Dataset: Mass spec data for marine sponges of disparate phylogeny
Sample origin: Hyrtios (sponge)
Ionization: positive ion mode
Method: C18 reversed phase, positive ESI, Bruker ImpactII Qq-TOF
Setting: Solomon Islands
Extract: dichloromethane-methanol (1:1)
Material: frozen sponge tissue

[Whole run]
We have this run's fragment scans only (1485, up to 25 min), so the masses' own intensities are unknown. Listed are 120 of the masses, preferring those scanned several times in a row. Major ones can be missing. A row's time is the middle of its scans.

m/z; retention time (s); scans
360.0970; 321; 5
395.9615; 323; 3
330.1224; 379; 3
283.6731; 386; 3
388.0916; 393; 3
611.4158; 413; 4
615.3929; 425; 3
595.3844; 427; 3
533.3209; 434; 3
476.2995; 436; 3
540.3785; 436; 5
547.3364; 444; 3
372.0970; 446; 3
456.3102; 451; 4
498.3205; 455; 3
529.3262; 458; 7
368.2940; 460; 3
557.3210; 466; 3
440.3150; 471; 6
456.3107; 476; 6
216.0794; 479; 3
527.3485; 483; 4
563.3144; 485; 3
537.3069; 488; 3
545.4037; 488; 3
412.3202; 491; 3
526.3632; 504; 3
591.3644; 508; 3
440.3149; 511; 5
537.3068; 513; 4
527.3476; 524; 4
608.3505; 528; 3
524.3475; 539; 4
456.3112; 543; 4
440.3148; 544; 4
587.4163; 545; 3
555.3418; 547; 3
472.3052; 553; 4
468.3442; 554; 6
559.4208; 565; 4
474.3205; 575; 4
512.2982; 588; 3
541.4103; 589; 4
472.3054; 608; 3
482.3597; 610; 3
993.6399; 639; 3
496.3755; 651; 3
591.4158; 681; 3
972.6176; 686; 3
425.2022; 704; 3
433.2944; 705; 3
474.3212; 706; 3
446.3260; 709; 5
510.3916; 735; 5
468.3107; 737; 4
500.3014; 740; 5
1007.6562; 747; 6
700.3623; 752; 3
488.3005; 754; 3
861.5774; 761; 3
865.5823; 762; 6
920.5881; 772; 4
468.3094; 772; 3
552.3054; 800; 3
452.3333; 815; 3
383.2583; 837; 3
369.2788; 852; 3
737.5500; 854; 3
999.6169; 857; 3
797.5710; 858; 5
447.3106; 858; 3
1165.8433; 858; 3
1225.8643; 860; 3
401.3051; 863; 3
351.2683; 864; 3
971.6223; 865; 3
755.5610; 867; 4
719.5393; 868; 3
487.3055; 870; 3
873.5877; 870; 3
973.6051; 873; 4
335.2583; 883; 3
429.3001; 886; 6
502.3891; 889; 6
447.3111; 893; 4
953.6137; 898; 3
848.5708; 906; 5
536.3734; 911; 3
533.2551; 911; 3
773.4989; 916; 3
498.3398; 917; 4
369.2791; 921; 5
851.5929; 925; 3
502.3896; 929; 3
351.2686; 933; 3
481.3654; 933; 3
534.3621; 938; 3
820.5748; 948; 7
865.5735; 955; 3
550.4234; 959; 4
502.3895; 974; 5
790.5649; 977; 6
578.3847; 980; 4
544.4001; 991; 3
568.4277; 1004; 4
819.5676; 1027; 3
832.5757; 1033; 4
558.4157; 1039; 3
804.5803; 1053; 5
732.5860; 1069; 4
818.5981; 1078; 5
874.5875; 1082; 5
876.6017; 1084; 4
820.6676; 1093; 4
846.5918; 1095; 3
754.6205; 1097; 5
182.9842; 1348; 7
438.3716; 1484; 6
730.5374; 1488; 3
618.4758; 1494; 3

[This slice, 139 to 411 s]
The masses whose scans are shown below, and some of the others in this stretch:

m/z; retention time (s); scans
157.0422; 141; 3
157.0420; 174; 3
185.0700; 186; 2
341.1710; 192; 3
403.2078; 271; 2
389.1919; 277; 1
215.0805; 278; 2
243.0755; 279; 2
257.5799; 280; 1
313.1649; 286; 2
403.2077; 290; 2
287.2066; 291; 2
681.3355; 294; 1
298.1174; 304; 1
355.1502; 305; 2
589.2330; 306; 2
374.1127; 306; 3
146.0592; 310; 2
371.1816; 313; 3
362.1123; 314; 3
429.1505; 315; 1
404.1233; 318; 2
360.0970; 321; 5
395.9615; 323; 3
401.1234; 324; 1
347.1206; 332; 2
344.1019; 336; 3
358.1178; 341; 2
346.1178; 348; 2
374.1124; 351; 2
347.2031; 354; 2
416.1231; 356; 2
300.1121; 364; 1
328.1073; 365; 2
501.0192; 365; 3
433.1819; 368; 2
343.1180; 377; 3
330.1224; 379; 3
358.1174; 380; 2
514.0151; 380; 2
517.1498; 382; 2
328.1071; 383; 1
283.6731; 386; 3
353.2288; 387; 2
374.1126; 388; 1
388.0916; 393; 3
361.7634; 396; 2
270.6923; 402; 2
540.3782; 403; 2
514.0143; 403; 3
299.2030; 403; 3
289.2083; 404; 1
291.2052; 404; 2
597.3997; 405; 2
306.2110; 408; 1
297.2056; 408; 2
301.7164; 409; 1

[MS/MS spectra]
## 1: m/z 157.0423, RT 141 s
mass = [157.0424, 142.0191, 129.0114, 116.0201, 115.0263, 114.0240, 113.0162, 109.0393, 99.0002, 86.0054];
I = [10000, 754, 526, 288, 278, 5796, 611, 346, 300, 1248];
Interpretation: Likely formula C6H8N2OS ([M+H]+, ion C6H9N2OS+).
Annotated peaks:
  157.0424 precursor
  129.0114 C4H5N2OS+ (C2H4 lost)
  113.0162 C4H5N2S+ (C2H4O lost)
  109.0393 C5H5N2O+ (CH4S lost)
  99.0002 C3H3N2S+ (C3H6O lost)
  86.0054 C3H4NS+ (C3H5NO lost)

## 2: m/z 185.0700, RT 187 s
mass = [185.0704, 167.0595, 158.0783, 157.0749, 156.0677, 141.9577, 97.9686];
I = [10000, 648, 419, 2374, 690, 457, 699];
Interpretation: Tentatively Fuberidazole, c1coc(-c2nc3ccccc3[nH]2)c1 or a related isomer (C11H8N2O, [M+H]+).
Annotated peaks:
  185.0704 precursor
  167.0595 C11H7N2+ (H2O lost)
  157.0749 C10H9N2+ (CO lost)
Structure candidates for C11H8N2O [M+H]+, most likely first:
  Fuberidazole, c1coc(-c2nc3ccccc3[nH]2)c1 (48%)
  5H-pyrido[4,3-b]indol-8-ol, Oc1ccc2[nH]c3ccncc3c2c1 (14%)
  other (38%)

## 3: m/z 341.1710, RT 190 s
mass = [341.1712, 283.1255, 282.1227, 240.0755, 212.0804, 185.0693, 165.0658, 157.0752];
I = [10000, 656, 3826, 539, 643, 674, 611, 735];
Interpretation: Likely formula C17H20N6O2 ([M+H]+, ion C17H21N6O2+).
Annotated peaks:
  341.1712 precursor
  282.1227 C16H16N3O2+ (CH5N3 lost)
  240.0755 C13H10N3O2+
  165.0658 C8H9N2O2+
  157.0752 C10H9N2+
Structure candidates for C17H20N6O2 [M+H]+, most likely first:
  N=C(N)NCCCC1NC(=O)C(=Cc2c[nH]c3ccccc23)NC1=O (in silico) (22%)
  other (78%)

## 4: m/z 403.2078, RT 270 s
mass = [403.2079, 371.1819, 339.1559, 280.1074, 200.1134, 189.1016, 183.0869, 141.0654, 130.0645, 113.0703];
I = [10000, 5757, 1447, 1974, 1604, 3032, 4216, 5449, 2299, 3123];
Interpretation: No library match. No formula scored well. Neutral losses: CH4O to 371.1819. Low-mass fragments fit 130.0645 C9H8N+. Commonly read as 130.0645 (indole methylene), though other structures fit.

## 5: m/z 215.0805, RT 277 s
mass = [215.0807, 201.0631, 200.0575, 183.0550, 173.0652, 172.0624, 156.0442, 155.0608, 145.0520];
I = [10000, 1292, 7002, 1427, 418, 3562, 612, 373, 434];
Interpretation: Likely formula C12H10N2O2 ([M+H]+, ion C12H11N2O2+).
Annotated peaks:
  215.0807 precursor
  183.0550 C11H7N2O+ (CH4O lost)
  156.0442 C10H6NO+ (C2H5NO lost)
  155.0608 C10H7N2+ (C2H4O2 lost)
Structure candidates for C12H10N2O2 [M+H]+, most likely first:
  1-methoxy-2,9-dihydropyrido[3,4-b]indol-7-one, COc1[nH]ccc2c1[nH]c1cc(=O)ccc12 (10%)
  COc1nccc2c1[nH]c1ccc(O)cc12 (in silico) (6%)
  other (84%)

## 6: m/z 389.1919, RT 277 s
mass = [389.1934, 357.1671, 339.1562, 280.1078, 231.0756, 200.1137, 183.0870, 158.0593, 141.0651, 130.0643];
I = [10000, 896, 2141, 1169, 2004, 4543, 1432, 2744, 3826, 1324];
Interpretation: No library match. No formula scored well. Neutral losses: CH4O to 357.1671.

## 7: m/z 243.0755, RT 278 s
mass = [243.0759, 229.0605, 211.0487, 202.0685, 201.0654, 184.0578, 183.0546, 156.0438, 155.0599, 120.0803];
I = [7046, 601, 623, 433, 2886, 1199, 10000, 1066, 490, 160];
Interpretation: Likely formula C13H10N2O3 ([M+H]+, ion C13H11N2O3+). Likely class: Harmala alkaloids.
Annotated peaks:
  243.0759 precursor
  229.0605 C12H9N2O3+ (CH2 lost)
  211.0487 C12H7N2O2+ (CH4O lost)
  201.0654 C11H9N2O2+ (C2H2O lost)
  183.0546 C11H7N2O+ (C2H4O2 lost)
  156.0438 C10H6NO+ (C3H5NO2 lost)
  155.0599 C10H7N2+ (C3H4O3 lost)
Structure candidates for C13H10N2O3 [M+H]+, most likely first:
  Begonanline, COC(=O)c1nccc2c1[nH]c1ccc(O)cc12 (24%)
  methyl 4-oxo-1,5-dihydropyrido[3,2-b]indole-2-carboxylate, COC(=O)c1cc(=O)c2[nH]c3ccccc3c2[nH]1 (4%)
  4-hydroxy-1-methoxycarbonyl-beta-carboline, COC(=O)c1ncc(O)c2c1[nH]c1ccccc12 (4%)
  other (68%)

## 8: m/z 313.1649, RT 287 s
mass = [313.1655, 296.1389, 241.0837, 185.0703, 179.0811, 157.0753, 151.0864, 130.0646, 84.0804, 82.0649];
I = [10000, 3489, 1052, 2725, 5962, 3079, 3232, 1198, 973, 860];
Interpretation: Tentative composition C17H21N4O2+.
Annotated peaks:
  313.1655 precursor
  296.1389 C17H18N3O2+ (NH3 lost)
  185.0703 C11H9N2O+
  179.0811 C9H11N2O2+
  157.0753 C10H9N2+
  151.0864 C8H11N2O+
  130.0646 C9H8N+
  84.0804 C5H10N+
  82.0649 C5H8N+
Structure candidates for C17H20N4O2 [M+H]+, most likely first:
  NCCCCC1NC(=O)C(=Cc2c[nH]c3ccccc23)NC1=O (in silico) (12%)
  other (88%)

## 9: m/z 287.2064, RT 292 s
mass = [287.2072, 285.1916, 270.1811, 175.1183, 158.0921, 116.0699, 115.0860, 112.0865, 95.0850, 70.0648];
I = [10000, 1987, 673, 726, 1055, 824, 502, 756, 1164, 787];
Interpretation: Likely formula C13H26N4O3 ([M+H]+, ion C13H27N4O3+). Likely class: Carboxylic acids and derivatives.
Annotated peaks:
  287.2072 precursor
  270.1811 C13H24N3O3+ (NH3 lost)
  175.1183 C6H15N4O2+
  158.0921 C6H12N3O2+
  116.0699 C5H10NO2+
  115.0860 C5H11N2O+
  112.0865 C5H10N3+
  95.0850 C7H11+
  70.0648 C4H8N+

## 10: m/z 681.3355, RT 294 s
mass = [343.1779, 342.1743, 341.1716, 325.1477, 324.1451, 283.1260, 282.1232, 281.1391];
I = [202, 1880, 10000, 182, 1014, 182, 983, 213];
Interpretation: Likely formula C17H20N6O2 ([2M+H]+, ion C34H41N12O4+). Another ion of the same compound would help confirm this.
Annotated peaks:
  324.1451 C17H18N5O2+
  282.1232 C16H16N3O2+

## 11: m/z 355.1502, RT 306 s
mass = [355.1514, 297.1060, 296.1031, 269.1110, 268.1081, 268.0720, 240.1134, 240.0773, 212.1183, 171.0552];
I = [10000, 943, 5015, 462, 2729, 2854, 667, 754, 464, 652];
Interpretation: Likely formula C17H18N6O3 ([M+H]+, ion C17H19N6O3+).
Annotated peaks:
  355.1514 precursor
  296.1031 C16H14N3O3+ (CH5N3 lost)
  268.1081 C15H14N3O2+ (C2H5N3O lost)
  268.0720 C14H10N3O3+ (C3H9N3 lost)
  240.1134 C14H14N3O+
  240.0773 C13H10N3O2+
  212.1183 C13H14N3+
  171.0552 C10H7N2O+

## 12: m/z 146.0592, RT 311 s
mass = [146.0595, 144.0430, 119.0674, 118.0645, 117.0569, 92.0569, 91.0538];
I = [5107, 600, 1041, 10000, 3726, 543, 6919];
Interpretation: Ion formula C9H8NO+; adduct and structure open.
Annotated peaks:
  146.0595 precursor
  118.0645 C8H8N+ (CO lost)
  91.0538 C7H7+ (C2HNO lost)

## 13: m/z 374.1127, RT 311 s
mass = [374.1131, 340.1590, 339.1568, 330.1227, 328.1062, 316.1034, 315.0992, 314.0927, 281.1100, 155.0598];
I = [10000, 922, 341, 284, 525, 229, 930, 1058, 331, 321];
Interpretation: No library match. No formula scored well. Neutral losses: CO2 to 330.1227, CH2O2 to 328.1062, C2H4O2 to 314.0927.

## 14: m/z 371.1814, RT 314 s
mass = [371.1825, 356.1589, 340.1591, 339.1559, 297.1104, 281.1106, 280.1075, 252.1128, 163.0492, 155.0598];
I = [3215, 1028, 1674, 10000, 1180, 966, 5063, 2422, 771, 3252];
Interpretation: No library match. No formula scored well. Neutral losses: CH4O to 339.1559.

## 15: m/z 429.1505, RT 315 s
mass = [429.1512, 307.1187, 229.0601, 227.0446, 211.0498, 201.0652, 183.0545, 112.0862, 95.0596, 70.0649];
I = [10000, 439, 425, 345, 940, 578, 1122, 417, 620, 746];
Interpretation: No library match. No formula scored well. Low-mass fragments fit 70.0649 C4H8N+. Commonly read as 70.0649 (proline immonium), though other structures fit.

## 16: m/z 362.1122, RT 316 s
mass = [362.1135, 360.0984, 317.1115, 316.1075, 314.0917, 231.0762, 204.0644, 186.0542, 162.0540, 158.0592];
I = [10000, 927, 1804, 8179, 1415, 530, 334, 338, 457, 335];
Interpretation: Likely formula C20H15N3O4 ([M+H]+, ion C20H16N3O4+).
Annotated peaks:
  362.1135 precursor
  316.1075 C19H14N3O2+ (CH2O2 lost)
  314.0917 C19H12N3O2+ (CH4O2 lost)
  231.0762 C12H11N2O3+
  204.0644 C11H10NO3+
  186.0542 C11H8NO2+
  162.0540 C9H8NO2+
  158.0592 C10H8NO+
Structure candidates for C20H15N3O4 [M+H]+, most likely first:
  O=C(O)C1Cc2c[nH]c3ccc(O)c(c23)C(c2c[nH]c3ccc(O)cc23)=N1 (39%)
  other (61%)

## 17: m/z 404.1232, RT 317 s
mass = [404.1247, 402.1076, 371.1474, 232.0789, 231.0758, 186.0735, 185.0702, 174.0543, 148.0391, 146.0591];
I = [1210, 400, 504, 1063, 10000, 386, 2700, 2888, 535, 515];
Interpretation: Likely formula C22H17N3O5 ([M+H]+, ion C22H18N3O5+).
Annotated peaks:
  404.1247 precursor
  231.0758 C12H11N2O3+
  185.0702 C11H9N2O+
  174.0543 C10H8NO2+
  148.0391 C8H6NO2+
  146.0591 C9H8NO+

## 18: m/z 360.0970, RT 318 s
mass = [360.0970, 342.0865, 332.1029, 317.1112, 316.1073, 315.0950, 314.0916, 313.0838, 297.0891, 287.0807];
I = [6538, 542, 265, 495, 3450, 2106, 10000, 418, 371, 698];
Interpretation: Likely formula C20H13N3O4 ([M+H]+, ion C20H14N3O4+).
Annotated peaks:
  360.0970 precursor
  342.0865 C20H12N3O3+ (H2O lost)
  316.1073 C19H14N3O2+ (CO2 lost)
  314.0916 C19H12N3O2+ (CH2O2 lost)
  287.0807 C18H11N2O2+ (C2H3NO2 lost)
Structure candidates for C20H13N3O4 [M+H]+, most likely first:
  O=C(O)c1c(-c2c[nH]c3cc(O)ccc23)ncc2[nH]c3ccc(O)cc3c12 (23%)
  hyrtimomine B, O=C(O)C1Cc2c[nH]c3ccc4oc5nc6ccc(O)cc6c-5c(c4c23)N1 (21%)
  O=C1N=c2ccc(O)cc2=C1c1cc(-c2c[nH]c3ccc(O)cc23)[nH]c1O (7%)
  other (49%)

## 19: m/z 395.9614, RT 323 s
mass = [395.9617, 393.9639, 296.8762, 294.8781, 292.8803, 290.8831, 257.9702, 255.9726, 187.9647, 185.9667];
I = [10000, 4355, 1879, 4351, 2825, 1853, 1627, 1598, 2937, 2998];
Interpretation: Reads as inorganic or metal-containing ion.

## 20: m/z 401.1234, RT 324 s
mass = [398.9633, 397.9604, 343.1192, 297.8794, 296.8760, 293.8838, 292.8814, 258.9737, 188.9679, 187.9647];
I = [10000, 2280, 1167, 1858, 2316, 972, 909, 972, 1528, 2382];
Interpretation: Ion formula C22H17N4O4+; adduct and structure open. Another ion of the same compound would help confirm this. Much of the strong signal is not assigned to this ion.

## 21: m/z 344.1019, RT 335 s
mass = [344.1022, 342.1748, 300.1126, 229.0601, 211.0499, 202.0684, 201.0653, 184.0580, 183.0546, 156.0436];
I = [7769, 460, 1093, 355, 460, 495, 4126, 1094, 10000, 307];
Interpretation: Likely formula C20H13N3O3 ([M+H]+, ion C20H14N3O3+). Likely class: Harmala alkaloids.
Annotated peaks:
  344.1022 precursor
  300.1126 C19H14N3O+ (CO2 lost)
  211.0499 C12H7N2O2+
  201.0653 C11H9N2O2+
  183.0546 C11H7N2O+
Structure candidates for C20H13N3O3 [M+H]+, most likely first:
  Hyrtiosulawesine, O=C(c1c[nH]c2ccc(O)cc12)c1nccc2c1[nH]c1ccc(O)cc12 (21%)
  Violacein, O=C1N=c2ccccc2=C1c1cc(-c2c[nH]c3ccc(O)cc23)[nH]c1O (3%)
  O=C(c1c[nH]c2cc(O)ccc12)c1nccc2c1[nH]c1ccc(O)cc12 (in silico) (3%)
  other (73%)

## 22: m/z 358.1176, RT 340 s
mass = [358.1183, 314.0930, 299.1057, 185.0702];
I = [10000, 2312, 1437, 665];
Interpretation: Ion formula C21H16N3O3+; adduct and structure open. A better scan would help confirm this.
Annotated peaks:
  358.1183 precursor
  314.0930 C19H12N3O2+ (C2H4O lost)
  185.0702 C11H9N2O+

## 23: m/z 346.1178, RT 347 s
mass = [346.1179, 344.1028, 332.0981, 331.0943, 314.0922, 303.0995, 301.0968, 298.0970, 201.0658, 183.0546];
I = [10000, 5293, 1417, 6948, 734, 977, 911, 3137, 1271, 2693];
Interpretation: Likely formula C20H15N3O3 ([M+H]+, ion C20H16N3O3+).
Annotated peaks:
  346.1179 precursor
  314.0922 C19H12N3O2+ (CH4O lost)
  301.0968 C19H13N2O2+ (CH3NO lost)
  298.0970 C19H12N3O+ (CH4O2 lost)
  201.0658 C11H9N2O2+
  183.0546 C11H7N2O+

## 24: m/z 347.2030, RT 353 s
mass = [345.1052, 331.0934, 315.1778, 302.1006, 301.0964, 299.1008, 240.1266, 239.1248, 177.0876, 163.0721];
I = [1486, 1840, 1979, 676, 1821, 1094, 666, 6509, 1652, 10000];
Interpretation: Tentatively COCNc1nc(N(COC)COC)nc(N(COC)COC)n1 (C13H26N6O5, [M+H]+). Likely class: Triazines.
Annotated peaks:
  315.1778 C12H23N6O4+ (CH4O lost)
Structure candidates for C13H26N6O5 [M+H]+, most likely first:
  COCNc1nc(N(COC)COC)nc(N(COC)COC)n1 (67%)
  other (33%)

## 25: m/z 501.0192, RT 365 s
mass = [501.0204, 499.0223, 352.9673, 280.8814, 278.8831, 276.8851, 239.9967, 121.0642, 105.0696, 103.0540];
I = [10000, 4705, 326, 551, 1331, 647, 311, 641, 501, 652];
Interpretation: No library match. No formula scored well. Low-mass fragments fit 105.0696 C8H9+, 103.0540 C8H7+.

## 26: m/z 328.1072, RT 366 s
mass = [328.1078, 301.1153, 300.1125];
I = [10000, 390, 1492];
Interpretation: Tentative composition C20H14N3O2+.
Annotated peaks:
  328.1078 precursor
  300.1125 C19H14N3O+ (CO lost)
Structure candidates for C20H13N3O2 [M+H]+, most likely first:
  Bisindolylmaleimide, O=C1N=C(O)C(c2c[nH]c3ccccc23)=C1c1c[nH]c2ccccc12 (16%)
  other (84%)

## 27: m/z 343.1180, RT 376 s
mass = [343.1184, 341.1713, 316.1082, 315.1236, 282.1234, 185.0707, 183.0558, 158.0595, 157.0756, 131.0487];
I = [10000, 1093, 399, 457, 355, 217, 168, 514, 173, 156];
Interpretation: Tentative composition C20H15N4O2+. Likely class: Indoles and derivatives.
Annotated peaks:
  343.1184 precursor
  316.1082 C19H14N3O2+ (HCN lost)
  315.1236 C19H15N4O+ (CO lost)
  185.0707 C11H9N2O+
  183.0558 C11H7N2O+
  158.0595 C10H8NO+
  157.0756 C10H9N2+
  131.0487 C9H7O+

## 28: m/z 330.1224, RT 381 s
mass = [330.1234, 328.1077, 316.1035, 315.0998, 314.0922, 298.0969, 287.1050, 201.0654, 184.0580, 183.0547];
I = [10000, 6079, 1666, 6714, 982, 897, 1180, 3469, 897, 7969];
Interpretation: Likely formula C20H15N3O2 ([M+H]+, ion C20H16N3O2+).
Annotated peaks:
  330.1234 precursor
  314.0922 C19H12N3O2+ (CH4 lost)
  298.0969 C19H12N3O+ (CH4O lost)
  201.0654 C11H9N2O2+
  183.0547 C11H7N2O+

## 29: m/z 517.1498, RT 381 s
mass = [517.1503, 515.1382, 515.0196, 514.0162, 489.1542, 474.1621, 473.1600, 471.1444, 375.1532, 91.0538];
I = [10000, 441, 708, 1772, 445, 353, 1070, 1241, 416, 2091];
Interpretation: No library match. No formula scored well. Neutral losses: CO to 489.1542, CO2 to 473.1600, CH2O2 to 471.1444. Low-mass fragments fit 91.0538 C7H7+. Commonly read as 91.0538 (benzyl or tropylium), though other structures fit.

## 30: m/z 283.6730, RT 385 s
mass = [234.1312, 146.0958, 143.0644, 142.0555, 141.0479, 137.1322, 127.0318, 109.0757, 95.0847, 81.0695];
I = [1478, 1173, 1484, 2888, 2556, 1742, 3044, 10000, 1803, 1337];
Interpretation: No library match. No formula scored well. Low-mass fragments fit 81.0695 C6H9+.

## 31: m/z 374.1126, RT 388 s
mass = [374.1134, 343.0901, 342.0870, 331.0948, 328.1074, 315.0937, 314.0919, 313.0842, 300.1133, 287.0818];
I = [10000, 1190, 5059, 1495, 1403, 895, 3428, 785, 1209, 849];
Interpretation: Tentative composition C21H16N3O4+.
Annotated peaks:
  374.1134 precursor
  342.0870 C20H12N3O3+ (CH4O lost)
  328.1074 C20H14N3O2+ (CH2O2 lost)
  314.0919 C19H12N3O2+ (C2H4O2 lost)
  300.1133 C19H14N3O+ (C2H2O3 lost)
  287.0818 C18H11N2O2+ (C3H5NO2 lost)

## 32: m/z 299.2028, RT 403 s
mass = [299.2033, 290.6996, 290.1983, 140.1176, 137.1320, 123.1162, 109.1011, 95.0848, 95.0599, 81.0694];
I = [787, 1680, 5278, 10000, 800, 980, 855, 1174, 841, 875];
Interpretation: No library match. No formula scored well. Low-mass fragments fit 137.1320 C10H17+, 109.1011 C8H13+, 95.0599 C5H7N2+, 81.0694 C6H9+.

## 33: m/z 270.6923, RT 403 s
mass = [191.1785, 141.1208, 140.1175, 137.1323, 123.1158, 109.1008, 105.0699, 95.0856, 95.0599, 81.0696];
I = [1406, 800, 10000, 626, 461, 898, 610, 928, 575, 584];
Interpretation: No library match. No formula scored well.

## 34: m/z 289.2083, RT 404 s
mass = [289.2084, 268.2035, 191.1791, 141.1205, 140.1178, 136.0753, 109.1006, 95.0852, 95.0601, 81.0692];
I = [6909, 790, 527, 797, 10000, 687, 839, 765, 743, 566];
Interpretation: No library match. No formula scored well.

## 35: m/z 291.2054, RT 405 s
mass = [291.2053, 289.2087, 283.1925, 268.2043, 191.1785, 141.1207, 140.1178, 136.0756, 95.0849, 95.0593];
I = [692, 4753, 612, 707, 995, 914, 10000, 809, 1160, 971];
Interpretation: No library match. No formula scored well.

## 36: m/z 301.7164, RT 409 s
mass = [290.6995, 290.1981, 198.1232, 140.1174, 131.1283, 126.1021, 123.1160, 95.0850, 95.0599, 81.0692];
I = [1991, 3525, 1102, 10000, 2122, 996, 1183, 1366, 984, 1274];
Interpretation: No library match. No formula scored well. Low-mass fragments fit 95.0850 C7H11+, 95.0599 C5H7N2+.

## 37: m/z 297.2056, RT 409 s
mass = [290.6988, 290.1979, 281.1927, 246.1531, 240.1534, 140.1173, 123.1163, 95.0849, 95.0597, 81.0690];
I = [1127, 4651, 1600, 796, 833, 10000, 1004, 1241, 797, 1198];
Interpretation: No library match. No formula scored well. Low-mass fragments fit 123.1163 C9H15+.

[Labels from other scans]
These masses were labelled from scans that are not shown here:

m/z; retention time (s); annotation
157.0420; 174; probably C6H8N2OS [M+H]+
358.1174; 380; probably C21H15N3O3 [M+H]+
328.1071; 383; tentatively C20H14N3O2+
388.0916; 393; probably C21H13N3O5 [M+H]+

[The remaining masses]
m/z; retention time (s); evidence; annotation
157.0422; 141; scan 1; probably C6H8N2OS [M+H]+
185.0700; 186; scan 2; tentatively Fuberidazole or an isomer, C11H8N2O [M+H]+
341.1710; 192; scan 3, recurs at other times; probably C17H20N6O2 [M+H]+ (perhaps background, or a peak's tail)
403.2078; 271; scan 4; unknown
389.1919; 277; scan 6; unknown
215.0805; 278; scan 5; probably C12H10N2O2 [M+H]+
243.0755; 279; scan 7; probably C13H10N2O3 [M+H]+
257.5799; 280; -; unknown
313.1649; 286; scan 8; tentatively C17H21N4O2+
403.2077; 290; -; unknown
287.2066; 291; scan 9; probably C13H26N4O3 [M+H]+
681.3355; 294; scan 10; probably C17H20N6O2 [2M+H]+
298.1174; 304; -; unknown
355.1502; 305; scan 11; probably C17H18N6O3 [M+H]+
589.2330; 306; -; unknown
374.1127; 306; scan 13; unknown
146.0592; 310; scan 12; C9H8NO+
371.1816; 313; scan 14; unknown
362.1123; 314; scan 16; probably C20H15N3O4 [M+H]+
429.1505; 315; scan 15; unknown
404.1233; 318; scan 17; probably C22H17N3O5 [M+H]+
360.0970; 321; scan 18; probably C20H13N3O4 [M+H]+
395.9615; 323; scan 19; probably an inorganic or metal-containing ion
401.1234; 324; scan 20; probably C22H17N4O4+ (the spectrum may be mixed)
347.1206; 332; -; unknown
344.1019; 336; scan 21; probably C20H13N3O3 [M+H]+
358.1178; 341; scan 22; probably C21H16N3O3+
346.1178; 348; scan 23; probably C20H15N3O3 [M+H]+
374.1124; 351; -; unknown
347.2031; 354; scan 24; tentatively COCNc1nc(N(COC)COC)nc(N(COC)COC)n1, C13H26N6O5 [M+H]+, usually a lab contaminant
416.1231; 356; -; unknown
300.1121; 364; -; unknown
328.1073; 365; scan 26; tentatively C20H14N3O2+
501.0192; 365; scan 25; unknown
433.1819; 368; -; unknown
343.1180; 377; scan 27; tentatively C20H15N4O2+
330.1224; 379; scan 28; probably C20H15N3O2 [M+H]+
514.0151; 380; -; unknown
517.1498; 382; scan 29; unknown
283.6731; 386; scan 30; unknown
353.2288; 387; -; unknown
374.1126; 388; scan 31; tentatively C21H16N3O4+
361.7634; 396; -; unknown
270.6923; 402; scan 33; unknown
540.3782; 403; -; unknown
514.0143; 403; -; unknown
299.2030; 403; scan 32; unknown
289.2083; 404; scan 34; unknown
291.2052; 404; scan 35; unknown
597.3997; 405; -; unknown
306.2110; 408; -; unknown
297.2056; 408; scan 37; unknown
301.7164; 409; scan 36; unknown